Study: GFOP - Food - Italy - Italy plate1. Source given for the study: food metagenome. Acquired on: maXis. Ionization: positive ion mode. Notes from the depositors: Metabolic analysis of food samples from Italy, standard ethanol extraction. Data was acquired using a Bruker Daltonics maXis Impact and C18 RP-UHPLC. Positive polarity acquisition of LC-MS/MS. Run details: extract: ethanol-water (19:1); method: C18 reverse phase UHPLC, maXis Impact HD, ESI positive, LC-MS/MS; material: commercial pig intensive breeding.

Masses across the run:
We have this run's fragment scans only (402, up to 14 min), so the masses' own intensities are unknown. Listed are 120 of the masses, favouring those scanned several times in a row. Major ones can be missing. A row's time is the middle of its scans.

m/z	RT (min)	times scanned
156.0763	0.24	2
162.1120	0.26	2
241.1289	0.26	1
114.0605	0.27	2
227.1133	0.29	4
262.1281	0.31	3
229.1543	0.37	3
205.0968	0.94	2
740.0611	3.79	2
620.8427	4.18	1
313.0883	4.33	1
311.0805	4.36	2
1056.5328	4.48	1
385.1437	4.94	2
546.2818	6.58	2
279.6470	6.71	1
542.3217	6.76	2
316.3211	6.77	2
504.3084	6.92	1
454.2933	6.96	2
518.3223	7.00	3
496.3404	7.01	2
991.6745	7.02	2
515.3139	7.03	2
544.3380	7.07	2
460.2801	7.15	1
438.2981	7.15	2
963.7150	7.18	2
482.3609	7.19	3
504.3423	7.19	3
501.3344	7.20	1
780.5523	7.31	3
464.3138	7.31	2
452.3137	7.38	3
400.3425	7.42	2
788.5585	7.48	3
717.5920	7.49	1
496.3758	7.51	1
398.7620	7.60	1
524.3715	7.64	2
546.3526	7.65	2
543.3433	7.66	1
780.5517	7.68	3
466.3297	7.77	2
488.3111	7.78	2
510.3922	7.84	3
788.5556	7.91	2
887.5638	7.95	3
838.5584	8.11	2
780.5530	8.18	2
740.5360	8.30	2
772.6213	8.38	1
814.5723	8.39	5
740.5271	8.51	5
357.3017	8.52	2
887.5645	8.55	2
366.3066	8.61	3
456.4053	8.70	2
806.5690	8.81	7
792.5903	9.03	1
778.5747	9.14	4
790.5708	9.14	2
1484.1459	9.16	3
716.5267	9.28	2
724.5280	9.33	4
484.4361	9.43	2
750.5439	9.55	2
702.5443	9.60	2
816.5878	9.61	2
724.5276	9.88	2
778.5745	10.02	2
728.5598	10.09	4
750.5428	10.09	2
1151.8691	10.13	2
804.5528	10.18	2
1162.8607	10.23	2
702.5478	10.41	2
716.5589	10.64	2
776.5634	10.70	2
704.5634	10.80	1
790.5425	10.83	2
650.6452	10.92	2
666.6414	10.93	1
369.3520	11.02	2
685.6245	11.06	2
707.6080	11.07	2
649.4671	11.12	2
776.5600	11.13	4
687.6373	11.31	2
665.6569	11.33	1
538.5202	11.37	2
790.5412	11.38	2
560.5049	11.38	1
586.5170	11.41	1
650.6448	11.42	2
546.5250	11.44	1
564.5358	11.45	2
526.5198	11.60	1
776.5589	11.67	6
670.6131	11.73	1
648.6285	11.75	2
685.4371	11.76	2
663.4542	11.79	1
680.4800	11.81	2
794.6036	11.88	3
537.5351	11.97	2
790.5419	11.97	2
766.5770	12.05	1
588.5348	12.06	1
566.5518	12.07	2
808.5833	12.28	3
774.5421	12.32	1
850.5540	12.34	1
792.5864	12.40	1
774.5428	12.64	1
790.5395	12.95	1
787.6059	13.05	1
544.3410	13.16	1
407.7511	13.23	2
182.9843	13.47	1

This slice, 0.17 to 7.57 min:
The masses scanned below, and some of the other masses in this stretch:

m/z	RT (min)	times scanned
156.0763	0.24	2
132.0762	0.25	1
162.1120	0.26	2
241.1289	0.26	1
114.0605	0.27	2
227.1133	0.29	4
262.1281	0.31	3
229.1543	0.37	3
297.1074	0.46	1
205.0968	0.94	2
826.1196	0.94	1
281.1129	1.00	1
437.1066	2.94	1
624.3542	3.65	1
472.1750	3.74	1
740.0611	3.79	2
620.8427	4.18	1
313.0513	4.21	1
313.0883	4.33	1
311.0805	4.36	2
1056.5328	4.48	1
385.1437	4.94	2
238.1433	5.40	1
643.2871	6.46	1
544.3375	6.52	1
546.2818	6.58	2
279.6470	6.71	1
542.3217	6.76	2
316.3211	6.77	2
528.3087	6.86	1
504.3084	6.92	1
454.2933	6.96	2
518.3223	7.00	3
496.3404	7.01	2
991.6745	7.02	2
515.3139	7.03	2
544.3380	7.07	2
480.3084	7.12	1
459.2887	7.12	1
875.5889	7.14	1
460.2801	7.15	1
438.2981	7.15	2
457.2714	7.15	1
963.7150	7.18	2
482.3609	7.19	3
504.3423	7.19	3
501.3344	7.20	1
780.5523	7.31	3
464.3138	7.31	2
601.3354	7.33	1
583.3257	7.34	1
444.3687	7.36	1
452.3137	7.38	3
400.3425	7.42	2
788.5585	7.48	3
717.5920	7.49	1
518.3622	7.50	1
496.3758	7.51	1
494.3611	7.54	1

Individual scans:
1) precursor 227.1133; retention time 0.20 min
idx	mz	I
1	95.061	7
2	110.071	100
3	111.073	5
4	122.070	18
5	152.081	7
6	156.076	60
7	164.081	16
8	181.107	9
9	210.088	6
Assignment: [M+H]+, C9H14N4O3, NCCC(O)=NC(Cc1cnc[nH]1)C(=O)O, Carnosine [level 2]. (Peptidomimetics).
Annotated peaks: 210.088 C9H12N3O3+ loss of NH3; 181.107 C8H13N4O+ loss of CH2O2; 164.081 C8H10N3O+ loss of CH5NO2; 156.076 C6H10N3O2+ loss of C3H5NO; 152.081 C7H10N3O+ loss of C2H5NO2; 122.070 C6H8N3+; 110.071 C5H8N3+ histidine immonium; 95.061 C5H7N2+

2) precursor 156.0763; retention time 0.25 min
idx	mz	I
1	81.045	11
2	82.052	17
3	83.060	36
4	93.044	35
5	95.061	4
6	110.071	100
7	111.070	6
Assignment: [M+H]+, C6H9N3O2, NC(Cc1cnc[nH]1)C(=O)O, histidine [level 2]. Belongs to Organic acids and derivatives / Carboxylic acids and derivatives.
Annotated peaks: 110.071 C5H8N3+ histidine immonium; 95.061 C5H7N2+ loss of CH3NO2; 93.044 C5H5N2+ loss of CH5NO2; 83.060 C4H7N2+ from *Cc1cnc[nH]1; 81.045 C4H5N2+ from *Cc1cnc[nH]1

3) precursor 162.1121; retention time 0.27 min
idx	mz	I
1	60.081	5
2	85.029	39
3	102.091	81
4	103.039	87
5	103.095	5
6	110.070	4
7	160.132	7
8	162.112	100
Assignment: The ion is C7H16NO3+.
Annotated peaks: 162.112 C7H16NO3+ precursor; 103.039 C4H7O3+ loss of C3H9N; 102.091 C5H12NO+ loss of C2H4O2; 85.029 C4H5O2+; 60.081 C3H10N+

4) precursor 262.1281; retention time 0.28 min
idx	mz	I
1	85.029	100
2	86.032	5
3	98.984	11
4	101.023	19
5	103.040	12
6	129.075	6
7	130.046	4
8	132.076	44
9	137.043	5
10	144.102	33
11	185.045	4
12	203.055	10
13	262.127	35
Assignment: acylcarnitine; CAR 4:1;O2; C11H19NO6; [M+H]+. Only the carbons, unsaturation and extra oxygens of the chain are known.
Annotated peaks: 262.127 C11H20NO6+ precursor; 203.055 C8H11O6+ loss of C3H9N; 185.045 C8H9O5+; 144.102 C7H14NO2+; 137.043 C4H9O5+; 101.023 C4H5O3+; 85.029 C4H5O2+

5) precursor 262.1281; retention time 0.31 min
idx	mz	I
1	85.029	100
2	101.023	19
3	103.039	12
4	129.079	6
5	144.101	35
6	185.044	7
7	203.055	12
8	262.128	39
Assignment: acylcarnitine; CAR 4:1;O2; C11H19NO6; [M+H]+. Only the carbons, unsaturation and extra oxygens of the chain are known.
Annotated peaks: 262.128 C11H20NO6+ precursor; 203.055 C8H11O6+ loss of C3H9N; 185.044 C8H9O5+; 144.101 C7H14NO2+; 103.039 C4H7O3+; 101.023 C4H5O3+; 85.029 C4H5O2+

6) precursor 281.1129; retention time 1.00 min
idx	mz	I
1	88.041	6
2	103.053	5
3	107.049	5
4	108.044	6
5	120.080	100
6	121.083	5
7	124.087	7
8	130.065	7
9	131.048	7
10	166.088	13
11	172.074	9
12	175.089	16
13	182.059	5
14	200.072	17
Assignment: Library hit: Asp-Phe; C13H16N2O5; [M+H]+; NC(CC(=O)O)C(=O)NC(Cc1ccccc1)C(=O)O. (Organic acids and derivatives / Carboxylic acids and derivatives).
Annotated peaks: 182.059 C12H8NO+; 172.074 C11H10NO+; 131.048 C9H7O+; 130.065 C9H8N+; 120.080 C8H10N+ phenylalanine immonium; 107.049 C7H7O+

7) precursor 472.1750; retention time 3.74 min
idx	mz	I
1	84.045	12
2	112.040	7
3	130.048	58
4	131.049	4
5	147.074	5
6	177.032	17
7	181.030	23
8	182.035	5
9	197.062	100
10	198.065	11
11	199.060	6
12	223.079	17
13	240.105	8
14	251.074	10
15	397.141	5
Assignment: C20H30N3O8S+; most likely C20H29N3O8S as [M+H]+. No structure assigned. Likely class: Carboxylic acids and derivatives.
Ranked candidates for C20H29N3O8S [M+H]+: CC(C)(C)c1cc(O)c(SCC(NC(=O)CCC(N)C(=O)O)C(=O)NCC(=O)O)cc1O, p=11%; something else, p=89%
Annotated peaks: 397.141 C18H25N2O6S+ loss of C2H5NO2; 251.074 C13H15O3S+; 240.105 C12H18NO2S+; 223.079 C12H15O2S+; 199.060 C9H11O5+; 181.030 C7H7N3OS+•; 84.045 C4H6NO+

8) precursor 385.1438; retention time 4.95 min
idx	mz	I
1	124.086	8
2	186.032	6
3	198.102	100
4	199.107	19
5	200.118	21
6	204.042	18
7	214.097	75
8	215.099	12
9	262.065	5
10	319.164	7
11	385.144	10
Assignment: C18H21N6O2S+; most likely C18H20N6O2S as [M+H]+. No structure assigned. Likely class: Benzene and substituted derivatives.
Ranked candidates for C18H20N6O2S [M+H]+: Cc1cc(C)nc(Nc2ccc(S(=O)(=O)Nc3nc(C)cc(C)n3)cc2)n1 (in silico), p=23%; something else, p=77%
Annotated peaks: 385.144 C18H21N6O2S+ precursor; 319.164 C18H19N6+ loss of H2O2S; 262.065 C12H12N3O2S+; 214.097 C12H12N3O+; 200.118 C12H14N3+; 186.032 C6H8N3O2S+; 124.086 C6H10N3+

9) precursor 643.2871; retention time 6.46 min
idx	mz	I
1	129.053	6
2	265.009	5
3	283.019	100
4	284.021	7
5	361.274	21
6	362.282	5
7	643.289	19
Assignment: Lipid LPI 20:4 (C29H49O12P, [M+Na]+); chains and positions are not fixed.
Annotated peaks: 643.289 C29H49NaO12P+ precursor; 361.274 C23H37O3+

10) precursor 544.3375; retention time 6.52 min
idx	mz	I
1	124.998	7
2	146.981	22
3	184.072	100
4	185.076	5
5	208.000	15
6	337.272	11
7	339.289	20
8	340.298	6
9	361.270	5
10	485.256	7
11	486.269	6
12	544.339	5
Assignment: The ion is C26H52NNaO7P+. Likely class: Glycerophospholipids.
Annotated peaks: 544.339 C26H52NNaO7P+ precursor; 361.270 C21H38NaO3+; 339.289 C21H39O3+; 146.981 C2H5NaO4P+

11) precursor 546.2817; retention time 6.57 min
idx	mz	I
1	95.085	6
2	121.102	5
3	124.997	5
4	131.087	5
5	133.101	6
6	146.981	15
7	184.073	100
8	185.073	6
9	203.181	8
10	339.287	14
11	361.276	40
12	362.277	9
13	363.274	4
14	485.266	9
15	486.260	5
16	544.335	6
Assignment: C26H45NO9P+; most likely C26H44NO9P as [M+H]+. No structure assigned. Likely class: Glycerophospholipids.
Annotated peaks: 486.260 C24H41NO7P+ loss of C2H4O2; 485.266 C25H42O7P+ loss of CH3NO2; 363.274 C19H39O6+; 339.287 C21H39O3+; 133.101 C10H13+; 121.102 C9H13+; 95.085 C7H11+

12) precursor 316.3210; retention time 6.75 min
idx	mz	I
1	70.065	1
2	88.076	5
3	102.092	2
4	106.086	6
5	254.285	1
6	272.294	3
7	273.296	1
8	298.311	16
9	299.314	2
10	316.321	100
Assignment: The ion is C19H42NO2+.
Annotated peaks: 316.321 C19H42NO2+ precursor; 298.311 C19H40NO+ loss of H2O; 272.294 C17H38NO+ loss of C2H4O; 254.285 C17H36N+ loss of C2H6O2

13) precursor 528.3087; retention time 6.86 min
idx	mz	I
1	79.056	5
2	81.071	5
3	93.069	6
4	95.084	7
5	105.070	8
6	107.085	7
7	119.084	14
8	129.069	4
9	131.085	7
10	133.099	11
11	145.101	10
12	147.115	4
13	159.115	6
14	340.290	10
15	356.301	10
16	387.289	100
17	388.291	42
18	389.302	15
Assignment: Level 3: LPE 22:5 | C27H46NO7P | [M+H]+. The chain is known only by its carbons and double bonds.
Annotated peaks: 387.289 C25H39O3+; 145.101 C11H13+; 131.085 C10H11+; 129.069 C10H9+; 107.085 C8H11+; 105.070 C8H9+; 93.069 C7H9+

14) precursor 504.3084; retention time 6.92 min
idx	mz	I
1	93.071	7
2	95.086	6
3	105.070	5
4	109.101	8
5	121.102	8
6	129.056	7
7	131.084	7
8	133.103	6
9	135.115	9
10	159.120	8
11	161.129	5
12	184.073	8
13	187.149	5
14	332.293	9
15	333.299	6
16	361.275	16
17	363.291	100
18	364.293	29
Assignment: The ion is C25H47NO7P+. Likely class: Glycerophospholipids.
Annotated peaks: 363.291 C23H39O3+; 361.275 C23H37O3+; 333.299 C19H41O4+; 332.293 C22H38NO+; 187.149 C14H19+; 121.102 C9H13+; 109.101 C8H13+; 105.070 C8H9+; 95.086 C7H11+; 93.071 C7H9+

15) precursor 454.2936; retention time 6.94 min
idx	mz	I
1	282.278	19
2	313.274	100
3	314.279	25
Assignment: lysophosphatidylethanolamine; LPE 16:0; C21H44NO7P; [M+H]+.
Annotated peaks: 313.274 C19H37O3+; 282.278 C18H36NO+

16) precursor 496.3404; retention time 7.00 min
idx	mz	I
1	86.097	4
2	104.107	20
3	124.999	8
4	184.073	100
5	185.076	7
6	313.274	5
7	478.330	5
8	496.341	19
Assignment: Lipid: LPC 16:0 (C24H50NO7P, [M+H]+).
Annotated peaks: 496.341 C24H51NO7P+ precursor; 478.330 C24H49NO6P+ loss of H2O; 313.274 C19H37O3+; 124.999 C2H6O4P+; 104.107 C5H14NO+; 86.097 C5H12N+

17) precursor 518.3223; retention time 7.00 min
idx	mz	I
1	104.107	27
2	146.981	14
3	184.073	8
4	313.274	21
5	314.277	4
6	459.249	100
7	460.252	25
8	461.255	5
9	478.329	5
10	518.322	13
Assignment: Comes out with scan 16, and the two masses fit one molecule, C24H50NO7P, as [M+H]+ there and [M+Na]+ here. C24H50NO7P, [M+Na]+: LPC 16:0 or an isomer (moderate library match). Class: lysophosphatidylcholine.
Annotated peaks: 518.322 C24H50NNaO7P+ precursor; 459.249 C21H41NaO7P+ loss of C3H9N; 313.274 C19H37O3+; 146.981 C2H5NaO4P+; 104.107 C5H14NO+

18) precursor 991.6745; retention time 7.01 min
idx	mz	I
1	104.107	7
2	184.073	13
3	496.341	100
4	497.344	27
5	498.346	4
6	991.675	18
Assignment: Comes out with scan 16, and the two masses fit one molecule, C24H50NO7P, as [M+H]+ there and [2M+H]+ here. So this ion is probably C48H101N2O14P2+.
Annotated peaks: 991.675 C48H101N2O14P2+ precursor; 104.107 C5H14NO+

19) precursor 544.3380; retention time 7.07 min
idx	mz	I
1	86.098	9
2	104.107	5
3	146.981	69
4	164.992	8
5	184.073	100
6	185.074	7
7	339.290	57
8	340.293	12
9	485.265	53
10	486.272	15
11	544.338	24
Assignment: The ion is C26H52NNaO7P+. Likely class: Glycerophospholipids.
Annotated peaks: 544.338 C26H52NNaO7P+ precursor; 485.265 C23H43NaO7P+ loss of C3H9N; 339.290 C21H39O3+; 164.992 C2H7NaO5P+; 146.981 C2H5NaO4P+; 104.107 C5H14NO+

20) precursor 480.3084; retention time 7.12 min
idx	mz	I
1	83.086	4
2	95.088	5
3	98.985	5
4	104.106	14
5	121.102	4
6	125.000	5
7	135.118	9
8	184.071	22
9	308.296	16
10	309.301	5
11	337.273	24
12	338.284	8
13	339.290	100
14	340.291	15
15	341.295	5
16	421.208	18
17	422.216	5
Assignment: The ion is C23H47NO7P+. Likely class: Glycerophospholipids.
Annotated peaks: 339.290 C21H39O3+; 337.273 C21H37O3+; 308.296 C20H38NO+; 125.000 C2H6O4P+; 121.102 C9H13+; 104.106 C5H14NO+; 98.985 H4O4P+; 83.086 C6H11+

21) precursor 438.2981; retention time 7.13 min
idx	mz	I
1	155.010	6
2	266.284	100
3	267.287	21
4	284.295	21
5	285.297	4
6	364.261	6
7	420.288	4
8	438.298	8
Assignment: [M+H]+ of LPE O-16:1, C21H44NO6P; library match, given at the level the spectrum supports. Compound class: ether lysophosphatidylethanolamine.
Annotated peaks: 438.298 C21H45NO6P+ precursor; 420.288 C21H43NO5P+ loss of H2O; 364.261 C18H39NO4P+ loss of C3H6O2; 284.295 C18H38NO+; 266.284 C18H36N+; 155.010 C3H8O5P+

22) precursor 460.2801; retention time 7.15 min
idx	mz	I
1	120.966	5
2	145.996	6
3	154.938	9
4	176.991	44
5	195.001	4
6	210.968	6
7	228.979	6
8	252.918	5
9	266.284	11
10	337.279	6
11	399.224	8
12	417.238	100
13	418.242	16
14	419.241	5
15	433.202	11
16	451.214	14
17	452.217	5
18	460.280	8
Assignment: Appears at about the same time as scan 21, and together they fit one molecule, C21H44NO6P, as [M+H]+ there and [M+Na]+ here. Lipid LPE O-16:1 (C21H44NO6P, [M+Na]+); chains and positions are not fixed. Another ion of the same compound would help confirm this.
Annotated peaks: 460.280 C21H44NNaO6P+ precursor; 417.238 C19H39NaO6P+ loss of C2H5N; 399.224 C19H37NaO5P+ loss of C2H7NO; 266.284 C18H36N+; 176.991 C3H7NaO5P+; 145.996 C2H6NNaO3P+

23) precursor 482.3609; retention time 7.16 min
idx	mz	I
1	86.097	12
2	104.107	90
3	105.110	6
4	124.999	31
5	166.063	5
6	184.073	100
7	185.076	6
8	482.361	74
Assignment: Lipid LPC O-16:0 (C24H52NO6P, [M+H]+), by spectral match. Class: ether lysophosphatidylcholine.
Annotated peaks: 482.361 C24H53NO6P+ precursor; 166.063 C5H13NO3P+; 124.999 C2H6O4P+; 104.107 C5H14NO+; 86.097 C5H12N+

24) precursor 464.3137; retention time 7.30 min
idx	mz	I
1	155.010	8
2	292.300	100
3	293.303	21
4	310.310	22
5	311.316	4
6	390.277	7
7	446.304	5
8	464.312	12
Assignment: C23H47NO6P+; most likely C23H46NO6P as [M+H]+. No structure assigned. Likely class: Glycerophospholipids.
Ranked candidates for C23H46NO6P [M+H]+: CCCCCC=CCC=CCCCCCCCCNCCOP(=O)(O)OCC(O)CO (in silico), p=14%; something else, p=86%
Annotated peaks: 464.312 C23H47NO6P+ precursor; 446.304 C23H45NO5P+ loss of H2O; 390.277 C20H41NO4P+ loss of C3H6O2; 310.310 C20H40NO+; 292.300 C20H38N+; 155.010 C3H8O5P+

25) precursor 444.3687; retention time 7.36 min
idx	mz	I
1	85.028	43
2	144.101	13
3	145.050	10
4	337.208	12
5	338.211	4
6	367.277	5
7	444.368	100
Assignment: [M+H]+ of CAR 18:0;O, C25H49NO5 (rule-based lipid annotation).
Annotated peaks: 444.368 C25H50NO5+ precursor; 145.050 C6H9O4+; 144.101 C7H14NO2+; 85.028 C4H5O2+

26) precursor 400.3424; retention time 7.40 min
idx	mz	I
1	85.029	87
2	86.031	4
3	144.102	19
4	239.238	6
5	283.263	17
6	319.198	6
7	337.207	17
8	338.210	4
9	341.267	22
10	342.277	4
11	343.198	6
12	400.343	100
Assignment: acylcarnitine; CAR 16:0; C23H45NO4; [M+H]+.
Annotated peaks: 400.343 C23H46NO4+ precursor; 341.267 C20H37O4+ loss of C3H9N; 283.263 C18H35O2+; 239.238 C16H31O+; 144.102 C7H14NO2+; 85.029 C4H5O2+

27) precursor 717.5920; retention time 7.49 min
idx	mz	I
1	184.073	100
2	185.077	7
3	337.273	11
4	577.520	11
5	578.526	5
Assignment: [M+H]+ of SM 35:1;O2, C40H81N2O6P (rule-based lipid annotation).
Annotated peaks: 578.526 C33H73NO4P+; 337.273 C21H37O3+

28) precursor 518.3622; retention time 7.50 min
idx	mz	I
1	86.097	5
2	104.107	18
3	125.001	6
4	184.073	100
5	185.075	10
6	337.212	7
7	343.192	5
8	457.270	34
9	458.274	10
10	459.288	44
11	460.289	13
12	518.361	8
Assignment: The ion is C25H54NNaO6P+. Likely class: Glycerophospholipids. Another ion of the same compound would help confirm this.
Annotated peaks: 518.361 C25H54NNaO6P+ precursor; 337.212 C16H34O5P+; 104.107 C5H14NO+; 86.097 C5H12N+

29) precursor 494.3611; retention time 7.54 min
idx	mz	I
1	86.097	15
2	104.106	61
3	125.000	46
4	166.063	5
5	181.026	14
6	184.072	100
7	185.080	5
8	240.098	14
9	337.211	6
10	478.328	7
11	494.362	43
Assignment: C25H53NO6P+; most likely C25H52NO6P as [M+H]+. No structure assigned. Likely class: Glycerophospholipids.
Annotated peaks: 494.362 C25H53NO6P+ precursor; 478.328 C24H49NO6P+ loss of CH4; 337.211 C16H34O5P+; 240.098 C8H19NO5P+; 181.026 C5H10O5P+; 166.063 C5H13NO3P+; 125.000 C2H6O4P+; 104.106 C5H14NO+; 86.097 C5H12N+

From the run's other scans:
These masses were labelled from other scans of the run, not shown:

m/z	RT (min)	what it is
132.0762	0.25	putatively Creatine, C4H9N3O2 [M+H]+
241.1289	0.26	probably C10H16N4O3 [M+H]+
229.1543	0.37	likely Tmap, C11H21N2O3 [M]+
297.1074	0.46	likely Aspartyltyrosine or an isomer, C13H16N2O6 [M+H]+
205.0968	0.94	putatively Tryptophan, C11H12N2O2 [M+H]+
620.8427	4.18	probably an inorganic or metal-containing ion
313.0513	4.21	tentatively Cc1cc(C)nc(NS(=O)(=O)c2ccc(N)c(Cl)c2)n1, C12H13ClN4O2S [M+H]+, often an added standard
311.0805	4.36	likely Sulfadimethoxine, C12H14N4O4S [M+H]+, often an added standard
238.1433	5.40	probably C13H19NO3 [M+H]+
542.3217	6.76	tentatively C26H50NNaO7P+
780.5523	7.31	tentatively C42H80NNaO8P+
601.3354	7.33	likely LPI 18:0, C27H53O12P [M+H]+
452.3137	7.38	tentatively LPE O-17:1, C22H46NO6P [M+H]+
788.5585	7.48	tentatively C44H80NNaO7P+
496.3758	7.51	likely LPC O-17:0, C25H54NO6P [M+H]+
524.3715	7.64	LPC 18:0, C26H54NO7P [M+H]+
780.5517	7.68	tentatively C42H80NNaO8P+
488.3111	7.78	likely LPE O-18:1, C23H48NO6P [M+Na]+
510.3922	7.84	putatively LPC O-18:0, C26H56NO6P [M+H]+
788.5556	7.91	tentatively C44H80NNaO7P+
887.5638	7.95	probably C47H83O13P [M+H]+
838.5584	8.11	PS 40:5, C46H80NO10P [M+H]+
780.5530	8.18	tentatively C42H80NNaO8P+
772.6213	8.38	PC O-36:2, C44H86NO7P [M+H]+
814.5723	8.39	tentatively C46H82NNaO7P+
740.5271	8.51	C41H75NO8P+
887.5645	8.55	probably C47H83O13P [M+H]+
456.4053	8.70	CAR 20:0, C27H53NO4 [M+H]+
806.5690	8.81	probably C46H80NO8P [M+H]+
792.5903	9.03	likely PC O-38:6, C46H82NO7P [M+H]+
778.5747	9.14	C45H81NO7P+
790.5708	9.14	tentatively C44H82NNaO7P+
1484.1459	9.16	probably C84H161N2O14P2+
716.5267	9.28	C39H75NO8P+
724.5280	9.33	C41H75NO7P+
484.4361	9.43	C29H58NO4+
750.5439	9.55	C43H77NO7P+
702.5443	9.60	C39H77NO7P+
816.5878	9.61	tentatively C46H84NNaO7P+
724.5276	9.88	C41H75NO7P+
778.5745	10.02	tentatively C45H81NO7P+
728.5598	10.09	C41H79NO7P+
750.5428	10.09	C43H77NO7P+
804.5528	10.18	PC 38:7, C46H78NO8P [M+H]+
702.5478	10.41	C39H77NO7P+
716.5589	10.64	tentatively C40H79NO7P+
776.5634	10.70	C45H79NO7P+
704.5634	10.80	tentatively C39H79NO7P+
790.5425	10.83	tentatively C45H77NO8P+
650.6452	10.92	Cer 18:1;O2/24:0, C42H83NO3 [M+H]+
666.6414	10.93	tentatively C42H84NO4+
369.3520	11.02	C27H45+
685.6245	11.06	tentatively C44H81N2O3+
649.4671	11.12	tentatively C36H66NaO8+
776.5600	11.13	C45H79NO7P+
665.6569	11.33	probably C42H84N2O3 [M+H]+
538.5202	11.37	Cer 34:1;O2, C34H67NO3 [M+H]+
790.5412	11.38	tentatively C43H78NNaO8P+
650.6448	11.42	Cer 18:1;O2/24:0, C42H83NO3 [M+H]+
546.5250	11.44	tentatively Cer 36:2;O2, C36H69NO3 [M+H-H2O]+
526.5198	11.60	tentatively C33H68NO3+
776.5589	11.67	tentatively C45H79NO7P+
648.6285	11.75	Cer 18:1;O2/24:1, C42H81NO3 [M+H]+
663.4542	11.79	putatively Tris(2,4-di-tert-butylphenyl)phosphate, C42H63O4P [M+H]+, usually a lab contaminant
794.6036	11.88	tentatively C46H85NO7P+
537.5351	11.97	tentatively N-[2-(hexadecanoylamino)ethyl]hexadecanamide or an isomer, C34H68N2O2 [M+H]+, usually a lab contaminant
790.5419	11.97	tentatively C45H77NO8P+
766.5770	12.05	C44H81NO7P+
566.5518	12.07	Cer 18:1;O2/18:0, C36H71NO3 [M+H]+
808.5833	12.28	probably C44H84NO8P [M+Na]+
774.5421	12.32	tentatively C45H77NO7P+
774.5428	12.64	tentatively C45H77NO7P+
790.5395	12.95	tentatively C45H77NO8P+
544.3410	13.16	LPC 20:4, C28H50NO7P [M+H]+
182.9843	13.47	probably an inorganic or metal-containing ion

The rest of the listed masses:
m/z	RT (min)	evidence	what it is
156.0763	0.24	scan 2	putatively histidine, C6H9N3O2 [M+H]+
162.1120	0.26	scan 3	C7H16NO3+
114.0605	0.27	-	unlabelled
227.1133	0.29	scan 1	putatively Carnosine, C9H14N4O3 [M+H]+
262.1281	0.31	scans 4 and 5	CAR 4:1;O2, C11H19NO6 [M+H]+
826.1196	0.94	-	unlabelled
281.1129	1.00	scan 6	putatively Asp-Phe, C13H16N2O5 [M+H]+
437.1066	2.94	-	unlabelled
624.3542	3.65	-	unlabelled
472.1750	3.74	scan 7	probably C20H29N3O8S [M+H]+
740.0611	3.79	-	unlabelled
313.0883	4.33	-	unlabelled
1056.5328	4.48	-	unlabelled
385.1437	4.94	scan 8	probably C18H20N6O2S [M+H]+
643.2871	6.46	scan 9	LPI 20:4, C29H49O12P [M+Na]+
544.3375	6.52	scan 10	C26H52NNaO7P+
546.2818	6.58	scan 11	probably C26H44NO9P [M+H]+
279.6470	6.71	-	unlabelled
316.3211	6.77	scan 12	C19H42NO2+
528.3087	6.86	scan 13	LPE 22:5, C27H46NO7P [M+H]+
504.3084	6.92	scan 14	C25H47NO7P+
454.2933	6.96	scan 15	LPE 16:0, C21H44NO7P [M+H]+
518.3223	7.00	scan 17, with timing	probably [M+Na]+ of the molecule that gives 496.3404 (LPC 16:0)
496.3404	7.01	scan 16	LPC 16:0, C24H50NO7P [M+H]+
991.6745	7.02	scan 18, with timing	probably [2M+H]+ of the molecule that gives 496.3404 (LPC 16:0)
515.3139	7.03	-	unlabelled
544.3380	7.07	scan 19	C26H52NNaO7P+
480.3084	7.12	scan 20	C23H47NO7P+
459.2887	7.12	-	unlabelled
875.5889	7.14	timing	probably [2M+H]+ of the molecule that gives 438.2981 (putatively LPE O-16:1)
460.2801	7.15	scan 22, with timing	probably [M+Na]+ of the molecule that gives 438.2981 (putatively LPE O-16:1)
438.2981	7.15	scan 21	putatively LPE O-16:1, C21H44NO6P [M+H]+
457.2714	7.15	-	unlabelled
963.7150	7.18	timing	probably [2M+H]+ of the molecule that gives 482.3609 (putatively LPC O-16:0)
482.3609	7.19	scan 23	putatively LPC O-16:0, C24H52NO6P [M+H]+
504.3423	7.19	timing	probably [M+Na]+ of the molecule that gives 482.3609 (putatively LPC O-16:0)
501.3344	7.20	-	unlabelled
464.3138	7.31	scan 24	probably C23H46NO6P [M+H]+
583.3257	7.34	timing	probably [M+H-H2O]+ of the molecule that gives 601.3354 (likely LPI 18:0)
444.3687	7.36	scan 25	CAR 18:0;O, C25H49NO5 [M+H]+
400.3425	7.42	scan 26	CAR 16:0, C23H45NO4 [M+H]+
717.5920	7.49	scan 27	SM 35:1;O2, C40H81N2O6P [M+H]+
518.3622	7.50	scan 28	probably C25H54NNaO6P+
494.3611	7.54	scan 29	probably C25H52NO6P [M+H]+
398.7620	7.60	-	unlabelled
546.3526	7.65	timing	probably [M+Na]+ of the molecule that gives 524.3715 (LPC 18:0)
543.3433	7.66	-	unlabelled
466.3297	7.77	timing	probably [M+H]+ of the molecule that gives 488.3111 (likely LPE O-18:1)
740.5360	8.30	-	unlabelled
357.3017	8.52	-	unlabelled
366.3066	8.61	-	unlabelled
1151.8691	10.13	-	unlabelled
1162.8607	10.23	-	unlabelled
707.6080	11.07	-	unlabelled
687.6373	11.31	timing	probably [M+Na]+ of the molecule that gives 665.6569 (C42H84N2O3)
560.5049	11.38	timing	probably [M+Na]+ of the molecule that gives 538.5202 (Cer 34:1;O2)
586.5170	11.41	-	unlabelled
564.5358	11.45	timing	probably [M+H]+ of the molecule that gives 546.5250 (tentatively Cer 36:2;O2)
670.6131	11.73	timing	probably [M+Na]+ of the molecule that gives 648.6285 (Cer 18:1;O2/24:1)
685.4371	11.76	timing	probably [M+Na]+ of the molecule that gives 663.4542 (putatively Tris(2,4-di-tert-butylphenyl)phosphate), usually a lab contaminant
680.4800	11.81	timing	probably [M+NH4]+ of the molecule that gives 663.4542 (putatively Tris(2,4-di-tert-butylphenyl)phosphate), usually a lab contaminant
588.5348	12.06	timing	probably [M+Na]+ of the molecule that gives 566.5518 (Cer 18:1;O2/18:0)
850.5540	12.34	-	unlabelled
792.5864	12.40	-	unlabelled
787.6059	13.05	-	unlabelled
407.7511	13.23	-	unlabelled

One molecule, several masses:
- At 7.01 min, 3 masses probably come from one molecule, LPC 16:0 (C24H50NO7P): 496.3404 [M+H]+, 518.3223 [M+Na]+ and 991.6745 [2M+H]+.
- At 7.15 min, 3 masses probably come from one molecule, putatively LPE O-16:1 (C21H44NO6P): 438.2981 [M+H]+, 460.2801 [M+Na]+ and 875.5889 [2M+H]+.
- At 7.19 min, 3 masses probably come from one molecule, putatively LPC O-16:0 (C24H52NO6P): 482.3609 [M+H]+, 504.3423 [M+Na]+ and 963.7150 [2M+H]+.
- At 7.33 min, 2 masses probably come from one molecule, likely LPI 18:0 (C27H53O12P): 601.3354 [M+H]+ and 583.3257 [M+H-H2O]+.
- At 7.64 min, 2 masses probably come from one molecule, LPC 18:0 (C26H54NO7P): 524.3715 [M+H]+ and 546.3526 [M+Na]+.
- At 7.78 min, 2 masses probably come from one molecule, likely LPE O-18:1 (C23H48NO6P): 488.3111 [M+Na]+ and 466.3297 [M+H]+.
- At 11.33 min, 2 masses probably come from one molecule, C42H84N2O3: 665.6569 [M+H]+ and 687.6373 [M+Na]+.
- At 11.37 min, 2 masses probably come from one molecule, Cer 34:1;O2 (C34H67NO3): 538.5202 [M+H]+ and 560.5049 [M+Na]+.
- At 11.44 min, 2 masses probably come from one molecule, tentatively Cer 36:2;O2 (C36H69NO3): 546.5250 [M+H-H2O]+ and 564.5358 [M+H]+.
- At 11.75 min, 2 masses probably come from one molecule, Cer 18:1;O2/24:1 (C42H81NO3): 648.6285 [M+H]+ and 670.6131 [M+Na]+.
- At 11.79 min, 3 masses probably come from one molecule, putatively Tris(2,4-di-tert-butylphenyl)phosphate (C42H63O4P), usually a lab contaminant: 663.4542 [M+H]+, 685.4371 [M+Na]+ and 680.4800 [M+NH4]+.
- At 12.07 min, 2 masses probably come from one molecule, Cer 18:1;O2/18:0 (C36H71NO3): 566.5518 [M+H]+ and 588.5348 [M+Na]+.